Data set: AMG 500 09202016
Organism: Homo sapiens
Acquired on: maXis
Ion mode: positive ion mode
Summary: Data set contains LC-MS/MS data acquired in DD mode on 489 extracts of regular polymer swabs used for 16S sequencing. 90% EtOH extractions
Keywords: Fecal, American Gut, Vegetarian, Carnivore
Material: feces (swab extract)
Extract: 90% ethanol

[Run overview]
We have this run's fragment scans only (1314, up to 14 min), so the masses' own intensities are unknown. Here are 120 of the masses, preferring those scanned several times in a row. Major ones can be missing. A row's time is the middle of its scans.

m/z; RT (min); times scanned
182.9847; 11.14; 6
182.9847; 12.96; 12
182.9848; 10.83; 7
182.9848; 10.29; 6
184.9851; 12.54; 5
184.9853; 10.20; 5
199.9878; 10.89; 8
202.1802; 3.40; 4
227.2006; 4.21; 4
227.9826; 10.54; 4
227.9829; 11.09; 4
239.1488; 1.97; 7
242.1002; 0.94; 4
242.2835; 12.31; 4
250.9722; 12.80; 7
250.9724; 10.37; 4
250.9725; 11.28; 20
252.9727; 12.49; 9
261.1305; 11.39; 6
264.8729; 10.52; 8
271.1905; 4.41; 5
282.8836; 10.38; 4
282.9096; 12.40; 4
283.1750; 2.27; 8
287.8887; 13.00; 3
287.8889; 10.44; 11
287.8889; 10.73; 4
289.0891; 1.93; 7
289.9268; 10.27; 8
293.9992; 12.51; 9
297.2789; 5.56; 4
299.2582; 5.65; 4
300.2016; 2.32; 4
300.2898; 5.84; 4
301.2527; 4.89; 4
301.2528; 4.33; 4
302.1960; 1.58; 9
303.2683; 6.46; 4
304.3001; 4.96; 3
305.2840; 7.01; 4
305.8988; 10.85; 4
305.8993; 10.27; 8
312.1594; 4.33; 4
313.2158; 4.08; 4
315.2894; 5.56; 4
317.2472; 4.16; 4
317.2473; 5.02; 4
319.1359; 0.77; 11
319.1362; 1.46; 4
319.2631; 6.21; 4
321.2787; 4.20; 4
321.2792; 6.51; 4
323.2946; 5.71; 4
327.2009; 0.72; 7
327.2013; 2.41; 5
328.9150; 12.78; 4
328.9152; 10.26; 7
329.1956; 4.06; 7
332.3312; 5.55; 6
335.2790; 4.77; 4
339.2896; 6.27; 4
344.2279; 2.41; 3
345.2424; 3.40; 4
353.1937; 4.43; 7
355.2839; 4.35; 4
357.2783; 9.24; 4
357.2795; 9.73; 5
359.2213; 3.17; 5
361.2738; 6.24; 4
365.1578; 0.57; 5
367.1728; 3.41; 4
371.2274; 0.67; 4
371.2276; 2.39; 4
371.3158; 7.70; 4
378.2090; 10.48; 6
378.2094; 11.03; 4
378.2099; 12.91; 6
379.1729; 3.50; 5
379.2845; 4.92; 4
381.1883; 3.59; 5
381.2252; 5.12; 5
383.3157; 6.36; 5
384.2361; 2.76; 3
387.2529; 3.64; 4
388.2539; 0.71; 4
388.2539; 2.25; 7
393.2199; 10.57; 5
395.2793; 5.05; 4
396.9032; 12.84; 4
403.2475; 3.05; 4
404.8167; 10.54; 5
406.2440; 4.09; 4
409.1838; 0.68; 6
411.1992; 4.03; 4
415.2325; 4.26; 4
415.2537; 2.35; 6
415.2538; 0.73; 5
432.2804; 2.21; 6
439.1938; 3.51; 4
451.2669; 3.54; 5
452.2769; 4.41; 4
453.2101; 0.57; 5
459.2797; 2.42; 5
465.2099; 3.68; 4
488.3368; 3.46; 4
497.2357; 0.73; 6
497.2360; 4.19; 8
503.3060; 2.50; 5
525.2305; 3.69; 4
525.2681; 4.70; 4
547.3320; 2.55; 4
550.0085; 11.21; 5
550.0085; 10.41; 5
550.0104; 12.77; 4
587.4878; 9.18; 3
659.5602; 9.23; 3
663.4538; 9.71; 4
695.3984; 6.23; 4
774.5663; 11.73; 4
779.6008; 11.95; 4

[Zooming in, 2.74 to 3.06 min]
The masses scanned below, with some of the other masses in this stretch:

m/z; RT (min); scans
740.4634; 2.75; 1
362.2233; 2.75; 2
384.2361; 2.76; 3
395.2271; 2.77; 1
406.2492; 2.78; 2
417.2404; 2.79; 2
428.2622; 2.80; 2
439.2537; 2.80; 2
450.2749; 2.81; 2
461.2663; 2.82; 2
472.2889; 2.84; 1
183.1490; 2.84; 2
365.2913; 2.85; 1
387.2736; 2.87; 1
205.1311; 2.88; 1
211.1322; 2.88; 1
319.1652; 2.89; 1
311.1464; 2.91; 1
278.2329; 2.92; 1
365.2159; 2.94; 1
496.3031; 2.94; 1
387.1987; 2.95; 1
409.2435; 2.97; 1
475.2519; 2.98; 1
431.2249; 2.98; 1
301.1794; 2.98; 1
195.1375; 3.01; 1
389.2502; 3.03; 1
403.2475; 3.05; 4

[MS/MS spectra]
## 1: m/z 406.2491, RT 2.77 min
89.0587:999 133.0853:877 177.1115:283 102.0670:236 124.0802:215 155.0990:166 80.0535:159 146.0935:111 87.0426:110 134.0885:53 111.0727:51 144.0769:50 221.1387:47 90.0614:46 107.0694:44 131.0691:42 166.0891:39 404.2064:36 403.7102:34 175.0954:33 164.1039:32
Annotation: Fragments with one fitting formula: 133.0853 C6H13O3+, 89.0587 C4H9O2+. Often a marker: 133.0853 (polyethylene glycol unit), 89.0587 (polyethylene glycol unit); isomers are possible.

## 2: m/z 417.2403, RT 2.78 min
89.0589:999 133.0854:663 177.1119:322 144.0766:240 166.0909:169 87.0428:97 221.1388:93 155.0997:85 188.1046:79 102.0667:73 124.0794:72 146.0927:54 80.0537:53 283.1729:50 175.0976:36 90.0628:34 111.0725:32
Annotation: Reads as magnesium adduct ion (MgC13H37N4O9+). (p = 0.59)

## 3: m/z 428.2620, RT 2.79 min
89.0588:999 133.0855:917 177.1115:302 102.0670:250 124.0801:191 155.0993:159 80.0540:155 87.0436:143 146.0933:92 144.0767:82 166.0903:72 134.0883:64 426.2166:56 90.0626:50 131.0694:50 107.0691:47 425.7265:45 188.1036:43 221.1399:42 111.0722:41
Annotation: Fragments with one fitting formula: 133.0855 C6H13O3+, 89.0588 C4H9O2+, 87.0436 C4H7O2+. Often a marker: 133.0855 (polyethylene glycol unit), 89.0588 (polyethylene glycol unit); isomers are possible.

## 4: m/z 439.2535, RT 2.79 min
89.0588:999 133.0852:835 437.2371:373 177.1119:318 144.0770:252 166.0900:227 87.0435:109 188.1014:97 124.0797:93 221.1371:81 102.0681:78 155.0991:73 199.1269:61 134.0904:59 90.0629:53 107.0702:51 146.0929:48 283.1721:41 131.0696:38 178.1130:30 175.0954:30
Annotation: Fragments with one fitting formula: 133.0852 C6H13O3+, 107.0702 C4H11O3+, 89.0588 C4H9O2+, 87.0435 C4H7O2+. Often a marker: 133.0852 (polyethylene glycol unit), 89.0588 (polyethylene glycol unit); isomers are possible.

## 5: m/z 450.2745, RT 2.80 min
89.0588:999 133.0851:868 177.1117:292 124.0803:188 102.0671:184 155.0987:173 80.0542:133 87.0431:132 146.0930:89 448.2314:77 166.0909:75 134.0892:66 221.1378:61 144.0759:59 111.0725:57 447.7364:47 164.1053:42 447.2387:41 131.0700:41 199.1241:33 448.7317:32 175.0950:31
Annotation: Fragments with one fitting formula: 144.0759 C5H10N3O2+, 133.0851 C6H13O3+, 89.0588 C4H9O2+, 87.0431 C4H7O2+. Often a marker: 133.0851 (polyethylene glycol unit), 89.0588 (polyethylene glycol unit); isomers are possible.

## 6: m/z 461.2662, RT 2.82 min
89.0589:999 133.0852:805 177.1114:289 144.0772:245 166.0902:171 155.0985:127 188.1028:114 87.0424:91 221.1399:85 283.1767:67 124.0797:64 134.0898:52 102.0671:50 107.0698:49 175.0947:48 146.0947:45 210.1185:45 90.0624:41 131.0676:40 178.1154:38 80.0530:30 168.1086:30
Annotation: Fragments with one fitting formula: 133.0852 C6H13O3+, 89.0589 C4H9O2+. Often a marker: 133.0852 (polyethylene glycol unit), 89.0589 (polyethylene glycol unit); isomers are possible.

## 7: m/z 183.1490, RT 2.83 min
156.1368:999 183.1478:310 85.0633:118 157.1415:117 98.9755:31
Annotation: Likely formula C10H18N2O ([M+H]+, ion C10H19N2O+). This scan alone may not settle the call. (p = 0.92).
Peaks:
156.1368 = C9H18NO+ loss of HCN
183.1478 = C10H19N2O+ (precursor)

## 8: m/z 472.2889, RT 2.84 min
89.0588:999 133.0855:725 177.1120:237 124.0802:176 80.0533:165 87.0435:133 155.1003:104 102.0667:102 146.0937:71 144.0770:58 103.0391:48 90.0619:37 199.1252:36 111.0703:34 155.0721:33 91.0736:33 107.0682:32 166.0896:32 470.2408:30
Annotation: Fragments with one fitting formula: 133.0855 C6H13O3+, 89.0588 C4H9O2+, 87.0435 C4H7O2+. Often a marker: 133.0855 (polyethylene glycol unit), 89.0588 (polyethylene glycol unit); isomers are possible.

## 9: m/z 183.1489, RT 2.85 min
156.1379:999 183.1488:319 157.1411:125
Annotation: Likely formula C10H18N2O ([M+H]+, ion C10H19N2O+). (p = 0.96).
Peaks:
156.1379 = C9H18NO+ loss of HCN
183.1488 = C10H19N2O+ (precursor)

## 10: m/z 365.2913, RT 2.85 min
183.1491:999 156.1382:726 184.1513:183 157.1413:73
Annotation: Comes out with scan 7, and together they fit one molecule, C10H18N2O, as [M+H]+ there and [2M+H]+ here. So this ion is probably C20H37N4O2+.
Peaks:
156.1382 = C9H18NO+
183.1491 = C10H19N2O+

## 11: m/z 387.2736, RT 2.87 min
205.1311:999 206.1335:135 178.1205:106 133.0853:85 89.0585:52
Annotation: Comes out with scan 7, and together they fit one molecule, C10H18N2O, as [M+H]+ there and [2M+Na]+ here. So this ion is probably C20H36N4NaO2+.

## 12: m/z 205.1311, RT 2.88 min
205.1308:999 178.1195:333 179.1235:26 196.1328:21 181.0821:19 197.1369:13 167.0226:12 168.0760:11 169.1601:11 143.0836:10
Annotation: Appears at about the same time as scan 7, and together they fit one molecule, C10H18N2O, as [M+H]+ there and [M+Na]+ here. That would make the ion C10H18N2NaO+.
Peaks:
178.1195 = C9H17NNaO+ loss of HCN
205.1308 = C10H18N2NaO+ (precursor)

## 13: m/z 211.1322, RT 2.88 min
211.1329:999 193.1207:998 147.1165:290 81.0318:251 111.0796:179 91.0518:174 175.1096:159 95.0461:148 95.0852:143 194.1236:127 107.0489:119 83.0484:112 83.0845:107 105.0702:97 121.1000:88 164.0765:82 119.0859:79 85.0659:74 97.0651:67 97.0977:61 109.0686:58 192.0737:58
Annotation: Best ion formula, uncertain: C12H19O3+. (p = 0.82).
Peaks:
83.0484 = C5H7O+
83.0845 = C6H11+
95.0852 = C7H11+
97.0651 = C6H9O+
105.0702 = C8H9+
107.0489 = C7H7O+
111.0796 = C7H11O+
121.1000 = C9H13+ loss of C3H6O3
147.1165 = C11H15+ loss of CH2O2 + H2O
193.1207 = C12H17O2+ loss of H2O
211.1329 = C12H19O3+ (precursor)

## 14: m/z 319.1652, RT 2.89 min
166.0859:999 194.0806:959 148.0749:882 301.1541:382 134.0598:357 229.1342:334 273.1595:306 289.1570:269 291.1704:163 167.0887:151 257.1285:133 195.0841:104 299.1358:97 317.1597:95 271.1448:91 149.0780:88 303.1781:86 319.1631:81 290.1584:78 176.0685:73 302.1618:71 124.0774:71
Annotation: Likely formula C17H22N2O4 ([M+H]+, ion C17H23N2O4+). (p = 0.92).
Peaks:
134.0598 = C8H8NO+
148.0749 = C9H10NO+
166.0859 = C9H12NO2+
194.0806 = C10H12NO3+

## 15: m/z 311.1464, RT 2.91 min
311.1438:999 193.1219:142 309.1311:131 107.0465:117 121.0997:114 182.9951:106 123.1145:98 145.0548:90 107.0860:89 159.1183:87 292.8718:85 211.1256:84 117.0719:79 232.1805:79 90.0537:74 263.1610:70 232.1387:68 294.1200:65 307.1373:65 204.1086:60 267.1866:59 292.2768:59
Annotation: Best ion formula, uncertain: C14H24NaO6+. This ion alone may not settle the call.

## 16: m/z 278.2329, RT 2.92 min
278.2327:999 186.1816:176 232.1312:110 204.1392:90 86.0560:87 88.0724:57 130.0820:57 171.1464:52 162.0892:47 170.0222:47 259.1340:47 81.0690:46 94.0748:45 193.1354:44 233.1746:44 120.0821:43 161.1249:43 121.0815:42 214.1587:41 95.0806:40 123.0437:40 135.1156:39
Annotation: Mass differences fit C2H7N to 233.1746.

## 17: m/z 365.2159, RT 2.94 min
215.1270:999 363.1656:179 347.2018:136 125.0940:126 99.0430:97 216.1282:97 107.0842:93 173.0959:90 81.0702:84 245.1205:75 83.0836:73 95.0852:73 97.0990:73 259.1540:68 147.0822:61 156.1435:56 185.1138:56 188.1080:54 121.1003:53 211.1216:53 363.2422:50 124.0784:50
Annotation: Likely formula C17H32O8 ([M+H]+, ion C17H33O8+). This scan alone may not settle the call. (p = 0.80).
Chance of each structure for C17H32O8 [M+H]+:
0.15 O=C(O)CCCCCCCC(=O)OCCOCCOCCOCCO (in silico)
0.85 none of these
Peaks:
81.0702 = C6H9+
95.0852 = C7H11+
99.0430 = C5H7O2+
107.0842 = C8H11+
121.1003 = C9H13+
173.0959 = C12H13O+
215.1270 = C11H19O4+

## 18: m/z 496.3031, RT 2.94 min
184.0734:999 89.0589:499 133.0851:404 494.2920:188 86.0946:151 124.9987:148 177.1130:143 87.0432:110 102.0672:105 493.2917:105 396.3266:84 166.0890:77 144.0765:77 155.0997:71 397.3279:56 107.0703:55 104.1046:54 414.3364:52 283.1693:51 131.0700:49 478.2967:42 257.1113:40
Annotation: Best ion formula, uncertain: C23H47NO8P+.

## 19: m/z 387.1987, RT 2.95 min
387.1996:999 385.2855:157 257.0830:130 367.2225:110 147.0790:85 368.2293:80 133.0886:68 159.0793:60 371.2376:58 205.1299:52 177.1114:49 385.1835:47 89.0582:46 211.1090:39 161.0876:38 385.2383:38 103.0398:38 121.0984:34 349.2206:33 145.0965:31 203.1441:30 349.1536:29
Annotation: Elutes with scan 17, and together they fit one molecule, C17H32O8, as [M+H]+ there and [M+Na]+ here. Going by this scan only: Fragments with one fitting formula: 145.0965 C6H13N2O2+.

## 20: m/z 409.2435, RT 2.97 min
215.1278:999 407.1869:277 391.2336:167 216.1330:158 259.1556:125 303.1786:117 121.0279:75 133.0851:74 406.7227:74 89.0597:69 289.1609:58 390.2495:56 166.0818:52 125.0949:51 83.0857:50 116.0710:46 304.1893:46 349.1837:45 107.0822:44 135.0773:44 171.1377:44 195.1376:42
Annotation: The ion is C19H37O9+. This scan alone may not settle the call.

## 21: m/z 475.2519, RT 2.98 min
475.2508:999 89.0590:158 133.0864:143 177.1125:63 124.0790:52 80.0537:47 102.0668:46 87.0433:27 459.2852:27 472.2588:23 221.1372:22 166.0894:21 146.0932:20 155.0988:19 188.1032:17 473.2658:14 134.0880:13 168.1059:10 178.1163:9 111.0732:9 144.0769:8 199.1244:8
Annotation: Best ion formula, uncertain: C21H40NaO10+. This ion alone may not settle the call.

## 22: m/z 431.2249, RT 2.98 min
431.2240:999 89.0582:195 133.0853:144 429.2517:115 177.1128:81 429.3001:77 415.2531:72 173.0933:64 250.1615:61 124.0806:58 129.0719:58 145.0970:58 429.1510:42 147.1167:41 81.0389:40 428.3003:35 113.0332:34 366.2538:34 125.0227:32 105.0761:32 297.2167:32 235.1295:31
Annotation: The ion is C19H36NaO9+. This ion alone may not settle the call.

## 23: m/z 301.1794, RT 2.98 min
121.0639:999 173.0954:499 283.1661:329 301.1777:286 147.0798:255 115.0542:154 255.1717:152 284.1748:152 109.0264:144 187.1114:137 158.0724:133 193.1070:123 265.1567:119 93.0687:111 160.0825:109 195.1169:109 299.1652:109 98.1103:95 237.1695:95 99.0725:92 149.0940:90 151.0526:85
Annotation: The ion is C19H25O3+. (p = 1.00).
Chance of each structure for C19H24O3 [M+H]+:
0.26 Testolactone, CC12CCC3C(CCC4=CC(=O)C=CC43C)C1CCC(=O)O2
0.16 CC12C=CC(=O)C=C1CCC1C2C(O)CC2(C)C(=O)CCC12
0.10 14-Hydroxyandrosta-1,4-diene-3,17-dione, CC12C=CC(=O)C=C1CCC1C2CCC2(C)C(=O)CCC12O
0.07 CC12C=CC(=O)C=C1CCC1C2CCC2(C=O)C(O)CCC12
0.41 none of these
Peaks:
93.0687 = C7H9+
115.0542 = C9H7+
121.0639 = C8H9O+
147.0798 = C10H11O+
151.0526 = C12H7+
158.0724 = C11H10O+•
173.0954 = C12H13O+
187.1114 = C13H15O+
265.1567 = C19H21O+ loss of 2 H2O
284.1748 = C19H24O2+•
301.1777 = C19H25O3+ (precursor)

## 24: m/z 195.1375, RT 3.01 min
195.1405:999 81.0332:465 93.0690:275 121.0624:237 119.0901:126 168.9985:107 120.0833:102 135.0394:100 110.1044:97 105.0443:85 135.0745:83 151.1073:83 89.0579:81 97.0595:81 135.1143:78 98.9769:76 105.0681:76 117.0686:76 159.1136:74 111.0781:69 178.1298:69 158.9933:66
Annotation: Fragments with one fitting formula: 93.0690 C7H9+, 81.0332 C5H5O+.

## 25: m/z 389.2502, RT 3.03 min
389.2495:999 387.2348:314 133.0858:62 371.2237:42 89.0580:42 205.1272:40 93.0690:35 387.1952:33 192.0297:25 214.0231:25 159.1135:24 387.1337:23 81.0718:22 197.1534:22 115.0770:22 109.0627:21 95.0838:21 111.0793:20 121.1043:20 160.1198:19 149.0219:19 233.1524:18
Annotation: Fragments with one fitting formula: 111.0793 C7H11O+, 93.0690 C7H9+.

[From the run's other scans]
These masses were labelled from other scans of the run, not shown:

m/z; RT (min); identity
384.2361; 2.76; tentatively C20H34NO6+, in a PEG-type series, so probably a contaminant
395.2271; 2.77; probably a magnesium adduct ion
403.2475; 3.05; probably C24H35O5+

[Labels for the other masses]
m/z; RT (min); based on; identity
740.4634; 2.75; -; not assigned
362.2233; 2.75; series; likely a PEG-type polymer or detergent, in a series 44.026 Da apart in neutral mass
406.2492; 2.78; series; likely a PEG-type polymer or detergent, in a series 44.026 Da apart in neutral mass
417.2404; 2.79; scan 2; probably a magnesium adduct ion
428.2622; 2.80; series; likely a PEG-type polymer or detergent, in a series 44.026 Da apart in neutral mass
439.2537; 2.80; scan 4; not assigned
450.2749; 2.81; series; likely a PEG-type polymer or detergent, in a series 44.026 Da apart in neutral mass
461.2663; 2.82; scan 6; not assigned
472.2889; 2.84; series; likely a PEG-type polymer or detergent, in a series 44.026 Da apart in neutral mass
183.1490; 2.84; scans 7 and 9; probably C10H18N2O [M+H]+
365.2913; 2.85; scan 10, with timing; probably [2M+H]+ of the molecule that gives 183.1490 (C10H18N2O)
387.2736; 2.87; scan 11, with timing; probably [2M+Na]+ of the molecule that gives 183.1490 (C10H18N2O)
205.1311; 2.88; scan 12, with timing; probably [M+Na]+ of the molecule that gives 183.1490 (C10H18N2O)
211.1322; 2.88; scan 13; tentatively C12H19O3+
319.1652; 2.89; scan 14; probably C17H22N2O4 [M+H]+
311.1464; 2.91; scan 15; tentatively C14H24NaO6+
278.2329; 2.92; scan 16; not assigned
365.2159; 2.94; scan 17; probably C17H32O8 [M+H]+
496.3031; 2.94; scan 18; tentatively C23H47NO8P+
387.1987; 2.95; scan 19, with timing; probably [M+Na]+ of the molecule that gives 365.2159 (C17H32O8)
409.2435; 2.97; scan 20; probably C19H37O9+
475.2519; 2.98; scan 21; tentatively C21H40NaO10+
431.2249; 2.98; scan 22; probably C19H36NaO9+
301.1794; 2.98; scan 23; C19H25O3+
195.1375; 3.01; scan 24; not assigned
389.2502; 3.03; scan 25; not assigned

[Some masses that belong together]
- At 2.84 min, 4 masses probably come from one molecule, C10H18N2O: 183.1490 [M+H]+, 205.1311 [M+Na]+, 365.2913 [2M+H]+ and 387.2736 [2M+Na]+.
- At 2.94 min, 2 masses probably come from one molecule, C17H32O8: 365.2159 [M+H]+ and 387.1987 [M+Na]+.